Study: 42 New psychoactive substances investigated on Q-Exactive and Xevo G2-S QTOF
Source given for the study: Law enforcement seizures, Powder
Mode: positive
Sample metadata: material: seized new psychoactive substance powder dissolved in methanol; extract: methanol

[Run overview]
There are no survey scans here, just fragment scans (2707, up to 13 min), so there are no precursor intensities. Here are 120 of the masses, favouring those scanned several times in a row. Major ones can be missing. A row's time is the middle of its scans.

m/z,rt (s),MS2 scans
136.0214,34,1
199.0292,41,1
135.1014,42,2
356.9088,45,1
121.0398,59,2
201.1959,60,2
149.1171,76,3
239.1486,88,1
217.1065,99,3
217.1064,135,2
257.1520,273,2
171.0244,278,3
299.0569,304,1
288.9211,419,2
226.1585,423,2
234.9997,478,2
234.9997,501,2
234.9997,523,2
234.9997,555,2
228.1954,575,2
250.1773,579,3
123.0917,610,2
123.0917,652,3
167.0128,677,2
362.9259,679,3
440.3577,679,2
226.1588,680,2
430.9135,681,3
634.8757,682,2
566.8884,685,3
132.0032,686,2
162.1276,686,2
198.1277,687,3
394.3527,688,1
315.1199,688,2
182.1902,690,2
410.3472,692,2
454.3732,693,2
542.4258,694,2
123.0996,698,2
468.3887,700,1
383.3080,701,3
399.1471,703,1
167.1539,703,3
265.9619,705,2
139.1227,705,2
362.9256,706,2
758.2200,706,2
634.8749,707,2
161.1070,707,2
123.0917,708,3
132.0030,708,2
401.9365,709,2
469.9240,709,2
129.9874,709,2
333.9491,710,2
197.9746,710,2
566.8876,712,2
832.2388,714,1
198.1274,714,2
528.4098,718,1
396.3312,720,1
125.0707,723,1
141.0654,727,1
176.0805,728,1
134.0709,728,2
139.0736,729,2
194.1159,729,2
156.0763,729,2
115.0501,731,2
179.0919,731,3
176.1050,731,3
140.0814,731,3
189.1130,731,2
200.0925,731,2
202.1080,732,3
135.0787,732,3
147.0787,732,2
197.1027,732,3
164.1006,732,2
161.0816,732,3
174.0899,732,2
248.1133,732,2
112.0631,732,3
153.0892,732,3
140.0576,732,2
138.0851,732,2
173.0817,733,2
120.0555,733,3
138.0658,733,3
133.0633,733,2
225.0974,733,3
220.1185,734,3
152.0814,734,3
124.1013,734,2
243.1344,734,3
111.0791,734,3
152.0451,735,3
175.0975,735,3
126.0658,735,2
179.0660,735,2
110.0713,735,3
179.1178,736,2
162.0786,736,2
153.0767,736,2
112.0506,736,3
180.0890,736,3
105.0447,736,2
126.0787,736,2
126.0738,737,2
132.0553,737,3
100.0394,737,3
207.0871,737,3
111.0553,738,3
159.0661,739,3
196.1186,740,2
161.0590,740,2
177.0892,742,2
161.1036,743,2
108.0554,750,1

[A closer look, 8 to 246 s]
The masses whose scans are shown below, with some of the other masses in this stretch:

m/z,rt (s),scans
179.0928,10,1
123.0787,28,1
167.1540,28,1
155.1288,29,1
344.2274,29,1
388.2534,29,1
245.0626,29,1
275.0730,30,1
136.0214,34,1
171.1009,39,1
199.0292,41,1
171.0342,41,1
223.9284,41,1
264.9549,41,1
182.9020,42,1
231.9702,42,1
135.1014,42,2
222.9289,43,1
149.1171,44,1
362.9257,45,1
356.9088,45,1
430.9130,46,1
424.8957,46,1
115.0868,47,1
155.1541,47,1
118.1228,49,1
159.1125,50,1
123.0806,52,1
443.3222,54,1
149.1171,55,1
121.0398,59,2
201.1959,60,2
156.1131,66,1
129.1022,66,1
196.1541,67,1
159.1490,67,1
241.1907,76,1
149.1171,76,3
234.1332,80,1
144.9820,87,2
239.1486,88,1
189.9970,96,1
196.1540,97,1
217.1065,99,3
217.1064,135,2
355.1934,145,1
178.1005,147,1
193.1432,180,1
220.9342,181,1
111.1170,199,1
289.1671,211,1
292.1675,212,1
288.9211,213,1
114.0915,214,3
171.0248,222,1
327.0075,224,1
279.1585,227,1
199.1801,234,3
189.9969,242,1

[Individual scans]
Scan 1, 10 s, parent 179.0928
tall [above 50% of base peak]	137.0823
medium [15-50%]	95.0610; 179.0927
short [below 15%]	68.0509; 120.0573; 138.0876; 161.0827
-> Likely formula C8H10N4O ([M+H]+, ion C8H11N4O+).
Peak assignments: 68.0509 = C4H6N+ (loss of C4H5N3O) | 95.0610 = C5H7N2+ (loss of C3H4N2O) | 137.0823 = C6H9N4+ (loss of C2H2O) | 161.0827 = C8H9N4+ (loss of H2O) | 179.0927 = precursor

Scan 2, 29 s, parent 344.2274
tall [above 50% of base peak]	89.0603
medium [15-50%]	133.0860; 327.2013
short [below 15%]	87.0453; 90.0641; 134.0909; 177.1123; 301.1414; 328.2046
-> Best structure, with high confidence: heptaethylene glycol, OCCOCCOCCOCCOCCOCCOCCO (C14H30O8, [M+NH4]+).
Peak assignments: 87.0453 = C4H7O2+ | 89.0603 = C4H9O2+ (*CCOCCO) | 133.0860 = C6H13O3+ (*CCOCCOCCO) | 177.1123 = C8H17O4+ (*CCOCCOCCOCCO) | 327.2013 = C14H31O8+ (loss of NH3)
Possible structures for C14H30O8 [M+NH4]+ (probability): heptaethylene glycol, OCCOCCOCCOCCOCCOCCOCCO 96% | not listed 4%

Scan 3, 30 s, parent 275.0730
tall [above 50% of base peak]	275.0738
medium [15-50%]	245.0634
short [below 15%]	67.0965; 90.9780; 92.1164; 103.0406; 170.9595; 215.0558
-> Ion formula probably C9H16NaO8+.
Peak assignments: 103.0406 = C4H7O3+ (loss of C5H9NaO5) | 215.0558 = C9H11O6+ | 245.0634 = C8H14NaO7+ (loss of CH2O) | 275.0738 = precursor
Possible structures for C9H16O8 [M+Na]+ (probability): acetyloxymethoxymethoxymethoxymethoxymethyl acetate, CC(=O)OCOCOCOCOCOC(C)=O 28% | not listed 72%

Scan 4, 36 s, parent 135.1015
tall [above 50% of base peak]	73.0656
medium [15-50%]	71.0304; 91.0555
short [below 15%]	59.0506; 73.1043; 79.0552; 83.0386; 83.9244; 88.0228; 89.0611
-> Likely formula C6H14O3 ([M+H]+, ion C6H15O3+). Class: Organooxygen compounds.
Peak assignments: 59.0506 = C3H7O+ (loss of C3H8O2) | 73.0656 = C4H9O+ (loss of C2H6O2) | 89.0611 = C4H9O2+ (loss of C2H6O)
Possible structures for C6H14O3 [M+H]+ (probability): 2-(2-Ethoxyethoxy)ethanol, CCOCCOCCO 34% | Diglyme, COCCOCCOC 6% | not listed 60%

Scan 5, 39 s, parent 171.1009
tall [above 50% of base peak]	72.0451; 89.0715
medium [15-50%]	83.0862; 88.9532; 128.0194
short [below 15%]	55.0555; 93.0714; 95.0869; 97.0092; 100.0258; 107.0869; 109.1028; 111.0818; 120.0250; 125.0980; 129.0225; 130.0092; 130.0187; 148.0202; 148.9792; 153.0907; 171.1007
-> Ion formula probably C9H15O3+. Another ion of the same compound would help confirm this. Some main peaks are unassigned, so the spectrum may be mixed.

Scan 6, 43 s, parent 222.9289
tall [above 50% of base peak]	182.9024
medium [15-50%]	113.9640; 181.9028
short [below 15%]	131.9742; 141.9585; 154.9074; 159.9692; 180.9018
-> Reads as inorganic or metal-containing ion.

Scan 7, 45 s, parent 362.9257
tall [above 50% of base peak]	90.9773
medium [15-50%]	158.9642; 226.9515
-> Reads as salt cluster ion.

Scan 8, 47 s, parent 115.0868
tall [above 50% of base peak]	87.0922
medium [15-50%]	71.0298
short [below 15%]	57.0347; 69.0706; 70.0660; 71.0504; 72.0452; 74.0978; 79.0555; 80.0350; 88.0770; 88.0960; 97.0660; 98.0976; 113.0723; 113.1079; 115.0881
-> Tentatively 1-piperazinecarboxaldehyde, O=CN1CCNCC1 (C5H10N2O, [M+H]+).
Peak assignments: 70.0660 = C4H8N+ (loss of CH3NO) | 71.0504 = C4H7O+ (loss of CH4N2) | 72.0452 = C3H6NO+ (loss of C2H5N) | 87.0922 = C4H11N2+ (loss of CO) | 88.0770 = C4H10NO+ (loss of HCN) | 115.0881 = precursor
Possible structures for C5H10N2O [M+H]+ (probability): 1-piperazinecarboxaldehyde, O=CN1CCNCC1 59% | not listed 41%

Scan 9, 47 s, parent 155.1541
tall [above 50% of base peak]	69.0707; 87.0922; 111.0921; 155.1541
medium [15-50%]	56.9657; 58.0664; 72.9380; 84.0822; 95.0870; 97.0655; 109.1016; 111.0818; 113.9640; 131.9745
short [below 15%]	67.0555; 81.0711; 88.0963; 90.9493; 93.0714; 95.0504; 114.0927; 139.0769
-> Likely formula C9H18N2 ([M+H]+, ion C9H19N2+).
Peak assignments: 58.0664 = C3H8N+ (loss of C6H11N) | 67.0555 = C5H7+ (loss of C4H12N2) | 69.0707 = C5H9+ (loss of C4H10N2) | 81.0711 = C6H9+ (loss of C3H10N2) | 84.0822 = C5H10N+ (loss of C4H9N) | 87.0922 = C4H11N2+ (loss of C5H8) | 95.0870 = C7H11+ (loss of C2H8N2) | 109.1016 = C8H13+ (loss of CH6N2) | 111.0921 = C6H11N2+ (loss of C3H8) | 155.1541 = precursor

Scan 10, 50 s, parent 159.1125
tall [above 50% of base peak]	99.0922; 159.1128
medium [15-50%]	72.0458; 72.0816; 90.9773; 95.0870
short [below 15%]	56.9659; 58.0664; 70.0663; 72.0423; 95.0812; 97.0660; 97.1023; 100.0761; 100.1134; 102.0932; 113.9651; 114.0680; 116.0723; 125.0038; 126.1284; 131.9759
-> Ion formula probably C7H15N2O2+.
Peak assignments: 72.0458 = C3H6NO+ (loss of C4H9NO) | 72.0816 = C4H10N+ (loss of C3H5NO2) | 97.0660 = C6H9O+ (loss of CH6N2O) | 99.0922 = C5H11N2+ (loss of C2H4O2) | 100.1134 = C6H14N+ (loss of CHNO2) | 102.0932 = C5H12NO+ (loss of C2H3NO) | 116.0723 = C5H10NO2+ (loss of C2H5N) | 159.1128 = precursor

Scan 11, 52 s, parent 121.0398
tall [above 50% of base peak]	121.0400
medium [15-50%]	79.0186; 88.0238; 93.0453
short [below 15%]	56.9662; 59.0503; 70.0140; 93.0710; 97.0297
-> Ion formula probably C6H5N2O+. The call may need more than this one scan.

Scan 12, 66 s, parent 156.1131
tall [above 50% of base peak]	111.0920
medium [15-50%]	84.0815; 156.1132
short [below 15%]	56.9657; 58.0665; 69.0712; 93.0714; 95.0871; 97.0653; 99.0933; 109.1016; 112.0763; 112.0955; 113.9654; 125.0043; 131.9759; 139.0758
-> Likely formula C7H13N3O ([M+H]+, ion C7H14N3O+). Class: Carboxylic acids and derivatives.
Peak assignments: 58.0665 = C3H8N+ (loss of C4H6N2O) | 69.0712 = C5H9+ (loss of C2H5N3O) | 84.0815 = C5H10N+ (loss of C2H4N2O) | 97.0653 = C6H9O+ (loss of CH5N3) | 99.0933 = C5H11N2+ (loss of C2H3NO) | 111.0920 = C6H11N2+ (loss of CH3NO) | 112.0763 = C6H10NO+ (loss of CH4N2) | 156.1132 = precursor

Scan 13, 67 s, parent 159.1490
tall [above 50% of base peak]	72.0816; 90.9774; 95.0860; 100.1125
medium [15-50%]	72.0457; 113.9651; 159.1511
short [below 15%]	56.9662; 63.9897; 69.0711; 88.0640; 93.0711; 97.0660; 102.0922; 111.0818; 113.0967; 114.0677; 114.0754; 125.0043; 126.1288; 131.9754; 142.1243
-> Likely formula C8H18N2O ([M+H]+, ion C8H19N2O+).
Peak assignments: 69.0711 = C5H9+ (loss of C3H10N2O) | 72.0457 = C3H6NO+ (loss of C5H13N) | 72.0816 = C4H10N+ (loss of C4H9NO) | 95.0860 = C7H11+ | 100.1125 = C6H14N+ (loss of C2H5NO) | 102.0922 = C5H12NO+ (loss of C3H7N) | 113.0967 = C7H13O+ (loss of CH6N2) | 142.1243 = C8H16NO+ (loss of NH3) | 159.1511 = precursor

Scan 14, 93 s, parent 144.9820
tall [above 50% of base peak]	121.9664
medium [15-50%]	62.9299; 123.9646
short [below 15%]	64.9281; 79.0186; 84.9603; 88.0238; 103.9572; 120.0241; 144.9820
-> Reads as inorganic or metal-containing ion.

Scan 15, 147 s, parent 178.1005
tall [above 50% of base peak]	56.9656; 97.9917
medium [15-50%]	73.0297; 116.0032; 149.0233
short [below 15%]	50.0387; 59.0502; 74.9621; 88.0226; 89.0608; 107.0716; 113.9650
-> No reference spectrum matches. No formula scored well. Small ions: 59.0502 C3H7O+.

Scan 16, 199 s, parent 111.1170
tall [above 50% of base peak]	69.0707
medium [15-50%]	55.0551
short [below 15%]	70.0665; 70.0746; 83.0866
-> The ion is C8H15+.
Peak assignments: 55.0551 = C4H7+ (loss of C4H8) | 69.0707 = C5H9+ (loss of C3H6)

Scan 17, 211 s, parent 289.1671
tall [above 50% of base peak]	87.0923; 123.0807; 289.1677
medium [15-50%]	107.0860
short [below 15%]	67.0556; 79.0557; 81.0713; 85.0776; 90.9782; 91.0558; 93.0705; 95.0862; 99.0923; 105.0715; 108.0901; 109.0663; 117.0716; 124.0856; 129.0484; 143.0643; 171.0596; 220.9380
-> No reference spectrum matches. No formula scored well. Small ions: 109.0663 C7H9O+, 107.0860 C8H11+, 99.0923 C5H11N2+, 95.0862 C7H11+, 93.0705 C7H9+, 87.0923 C4H11N2+, 85.0776 C4H9N2+, 81.0713 C6H9+, 79.0557 C6H7+, 67.0556 C5H7+.

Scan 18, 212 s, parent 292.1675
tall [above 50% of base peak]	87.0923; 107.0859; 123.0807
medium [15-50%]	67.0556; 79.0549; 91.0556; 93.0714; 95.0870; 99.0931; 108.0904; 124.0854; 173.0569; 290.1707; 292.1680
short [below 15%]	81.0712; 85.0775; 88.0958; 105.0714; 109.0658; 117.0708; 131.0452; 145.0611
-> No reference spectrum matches. No formula scored well. Small ions: 107.0859 C8H11+, 105.0714 C8H9+, 99.0931 C5H11N2+, 95.0870 C7H11+, 93.0714 C7H9+, 91.0556 C7H7+, 87.0923 C4H11N2+, 85.0775 C4H9N2+, 81.0712 C6H9+, 79.0549 C6H7+, 67.0556 C5H7+.

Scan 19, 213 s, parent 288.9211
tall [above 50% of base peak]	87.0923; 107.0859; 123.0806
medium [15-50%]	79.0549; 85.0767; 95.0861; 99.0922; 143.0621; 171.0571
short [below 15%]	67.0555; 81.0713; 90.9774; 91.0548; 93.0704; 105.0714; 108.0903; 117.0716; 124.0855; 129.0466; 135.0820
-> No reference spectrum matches. No formula scored well. Small ions: 87.0923 C4H11N2+, 85.0767 C4H9N2+, 81.0713 C6H9+, 79.0549 C6H7+, 67.0555 C5H7+.

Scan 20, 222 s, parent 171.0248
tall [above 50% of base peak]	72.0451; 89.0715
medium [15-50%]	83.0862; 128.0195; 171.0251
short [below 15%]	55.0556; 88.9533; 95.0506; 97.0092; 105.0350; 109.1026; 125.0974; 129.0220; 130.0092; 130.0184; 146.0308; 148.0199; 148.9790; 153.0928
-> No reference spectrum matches. No formula scored well. Mass differences fit HNCO to 128.0195. Small ions: 95.0506 C6H7O+, 72.0451 C3H6NO+, 55.0556 C4H7+.

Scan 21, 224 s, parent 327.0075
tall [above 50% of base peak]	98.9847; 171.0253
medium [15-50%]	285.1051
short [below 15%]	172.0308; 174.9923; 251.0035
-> Likely formula C9H18Cl3O4P ([M+H]+, ion C9H19Cl3O4P+).

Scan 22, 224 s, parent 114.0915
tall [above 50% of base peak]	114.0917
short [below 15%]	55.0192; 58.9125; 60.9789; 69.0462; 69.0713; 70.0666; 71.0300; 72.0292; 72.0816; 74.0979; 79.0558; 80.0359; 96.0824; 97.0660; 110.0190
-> Likely formula C6H11NO ([M+H]+, ion C6H12NO+).
Peak assignments: 55.0192 = C3H3O+ (loss of C3H9N) | 69.0713 = C5H9+ (loss of CH3NO) | 70.0666 = C4H8N+ (loss of C2H4O) | 72.0816 = C4H10N+ (loss of C2H2O) | 79.0558 = C6H7+ (loss of H2O + NH3) | 96.0824 = C6H10N+ (loss of H2O) | 97.0660 = C6H9O+ (loss of NH3) | 114.0917 = precursor
Possible structures for C6H11NO [M+H]+ (probability): Caprolactam, OC1=NCCCCC1 39% | azepan-4-one, O=C1CCCNCC1 3% | 2-Acetylpyrrolidine, CC(=O)C1CCCN1 3% | not listed 55%

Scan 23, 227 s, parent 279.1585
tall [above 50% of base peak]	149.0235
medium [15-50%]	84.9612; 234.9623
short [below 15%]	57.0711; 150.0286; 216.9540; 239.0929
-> Likely formula C16H22O4 ([M+H]+, ion C16H23O4+).
Peak assignments: 57.0711 = C4H9+ | 149.0235 = C8H5O3+ (loss of C8H18O)
Possible structures for C16H22O4 [M+H]+ (probability): Dibutyl phthalate, CCCCOC(=O)c1ccccc1C(=O)OCCCC 47% | Diisobutyl phthalate, CC(C)COC(=O)c1ccccc1C(=O)OCC(C)C 7% | not listed 46%

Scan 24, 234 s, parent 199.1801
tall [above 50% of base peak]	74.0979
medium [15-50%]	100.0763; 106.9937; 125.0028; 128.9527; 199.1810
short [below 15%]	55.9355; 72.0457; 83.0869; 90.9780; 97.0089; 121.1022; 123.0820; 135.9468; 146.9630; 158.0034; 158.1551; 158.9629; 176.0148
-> Likely formula C11H22N2O ([M+H]+, ion C11H23N2O+).
Peak assignments: 72.0457 = C3H6NO+ (loss of C8H17N) | 74.0979 = C4H12N+ (loss of C7H11NO) | 83.0869 = C6H11+ (loss of C5H12N2O) | 100.0763 = C5H10NO+ (loss of C6H13N) | 121.1022 = C9H13+ | 199.1810 = precursor
Possible structures for C11H22N2O [M+H]+ (probability): 3-cyclohexyl-1,1-diethylurea, CCN(CC)C(=O)NC1CCCCC1 45% | not listed 55%

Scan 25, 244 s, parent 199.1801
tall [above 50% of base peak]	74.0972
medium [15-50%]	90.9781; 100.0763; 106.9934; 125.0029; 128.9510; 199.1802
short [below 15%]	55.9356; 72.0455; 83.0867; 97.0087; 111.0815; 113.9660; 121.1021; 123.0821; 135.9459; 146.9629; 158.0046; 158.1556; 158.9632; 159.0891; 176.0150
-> Likely formula C11H22N2O ([M+H]+, ion C11H23N2O+).
Peak assignments: 74.0972 = C4H12N+ (loss of C7H11NO) | 83.0867 = C6H11+ (loss of C5H12N2O) | 100.0763 = C5H10NO+ (loss of C6H13N) | 121.1021 = C9H13+ | 158.1556 = C9H20NO+ (loss of C2H3N) | 199.1802 = precursor
Possible structures for C11H22N2O [M+H]+ (probability): 3-cyclohexyl-1,1-diethylurea, CCN(CC)C(=O)NC1CCCCC1 36% | not listed 64%

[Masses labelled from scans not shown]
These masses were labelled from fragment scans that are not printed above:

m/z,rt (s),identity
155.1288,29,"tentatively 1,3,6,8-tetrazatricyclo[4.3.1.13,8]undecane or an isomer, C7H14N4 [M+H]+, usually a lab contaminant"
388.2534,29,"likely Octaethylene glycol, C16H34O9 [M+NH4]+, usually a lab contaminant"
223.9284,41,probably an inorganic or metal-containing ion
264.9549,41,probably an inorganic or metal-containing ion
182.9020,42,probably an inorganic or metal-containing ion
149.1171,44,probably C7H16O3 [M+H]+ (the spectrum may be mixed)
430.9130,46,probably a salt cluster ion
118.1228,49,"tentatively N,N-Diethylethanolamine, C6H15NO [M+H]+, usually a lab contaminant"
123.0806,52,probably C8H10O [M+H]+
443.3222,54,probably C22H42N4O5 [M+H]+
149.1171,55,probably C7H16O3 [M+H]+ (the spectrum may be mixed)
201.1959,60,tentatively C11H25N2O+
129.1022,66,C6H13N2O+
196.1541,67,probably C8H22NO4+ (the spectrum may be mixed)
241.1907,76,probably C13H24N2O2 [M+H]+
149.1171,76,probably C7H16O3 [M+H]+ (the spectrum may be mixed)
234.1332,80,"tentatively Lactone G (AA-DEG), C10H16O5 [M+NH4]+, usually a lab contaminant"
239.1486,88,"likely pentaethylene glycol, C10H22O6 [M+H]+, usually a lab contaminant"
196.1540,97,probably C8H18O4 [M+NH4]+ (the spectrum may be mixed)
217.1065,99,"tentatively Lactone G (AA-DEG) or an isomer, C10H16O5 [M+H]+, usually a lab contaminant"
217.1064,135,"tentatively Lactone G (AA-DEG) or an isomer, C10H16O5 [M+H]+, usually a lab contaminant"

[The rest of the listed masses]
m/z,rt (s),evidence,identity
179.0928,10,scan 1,probably C8H10N4O [M+H]+
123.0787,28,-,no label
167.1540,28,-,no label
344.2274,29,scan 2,"heptaethylene glycol, C14H30O8 [M+NH4]+, usually a lab contaminant"
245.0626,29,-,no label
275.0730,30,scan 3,tentatively C9H16NaO8+
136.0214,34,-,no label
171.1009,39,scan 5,tentatively C9H15O3+ (the spectrum may be mixed)
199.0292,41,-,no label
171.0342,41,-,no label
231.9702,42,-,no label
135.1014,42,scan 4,probably C6H14O3 [M+H]+
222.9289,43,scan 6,probably an inorganic or metal-containing ion
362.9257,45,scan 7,probably a salt cluster ion
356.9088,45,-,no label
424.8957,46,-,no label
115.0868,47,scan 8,"tentatively 1-piperazinecarboxaldehyde, C5H10N2O [M+H]+"
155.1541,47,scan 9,probably C9H18N2 [M+H]+
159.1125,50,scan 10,tentatively C7H15N2O2+
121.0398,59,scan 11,tentatively C6H5N2O+
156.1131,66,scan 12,probably C7H13N3O [M+H]+
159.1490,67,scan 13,probably C8H18N2O [M+H]+
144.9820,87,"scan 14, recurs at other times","probably an inorganic or metal-containing ion (perhaps background, or a peak's tail)"
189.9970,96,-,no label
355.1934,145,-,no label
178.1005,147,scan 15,no label
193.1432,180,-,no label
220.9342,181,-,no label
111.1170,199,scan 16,C8H15+
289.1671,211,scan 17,no label
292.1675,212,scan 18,no label
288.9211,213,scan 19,no label
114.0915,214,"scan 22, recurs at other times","probably C6H11NO [M+H]+ (perhaps background, or a peak's tail)"
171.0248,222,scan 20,no label
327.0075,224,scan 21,probably C9H18Cl3O4P [M+H]+
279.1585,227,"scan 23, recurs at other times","probably C16H22O4 [M+H]+ (perhaps background, or a peak's tail)"
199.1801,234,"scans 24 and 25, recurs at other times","probably C11H22N2O [M+H]+ (perhaps background, or a peak's tail)"
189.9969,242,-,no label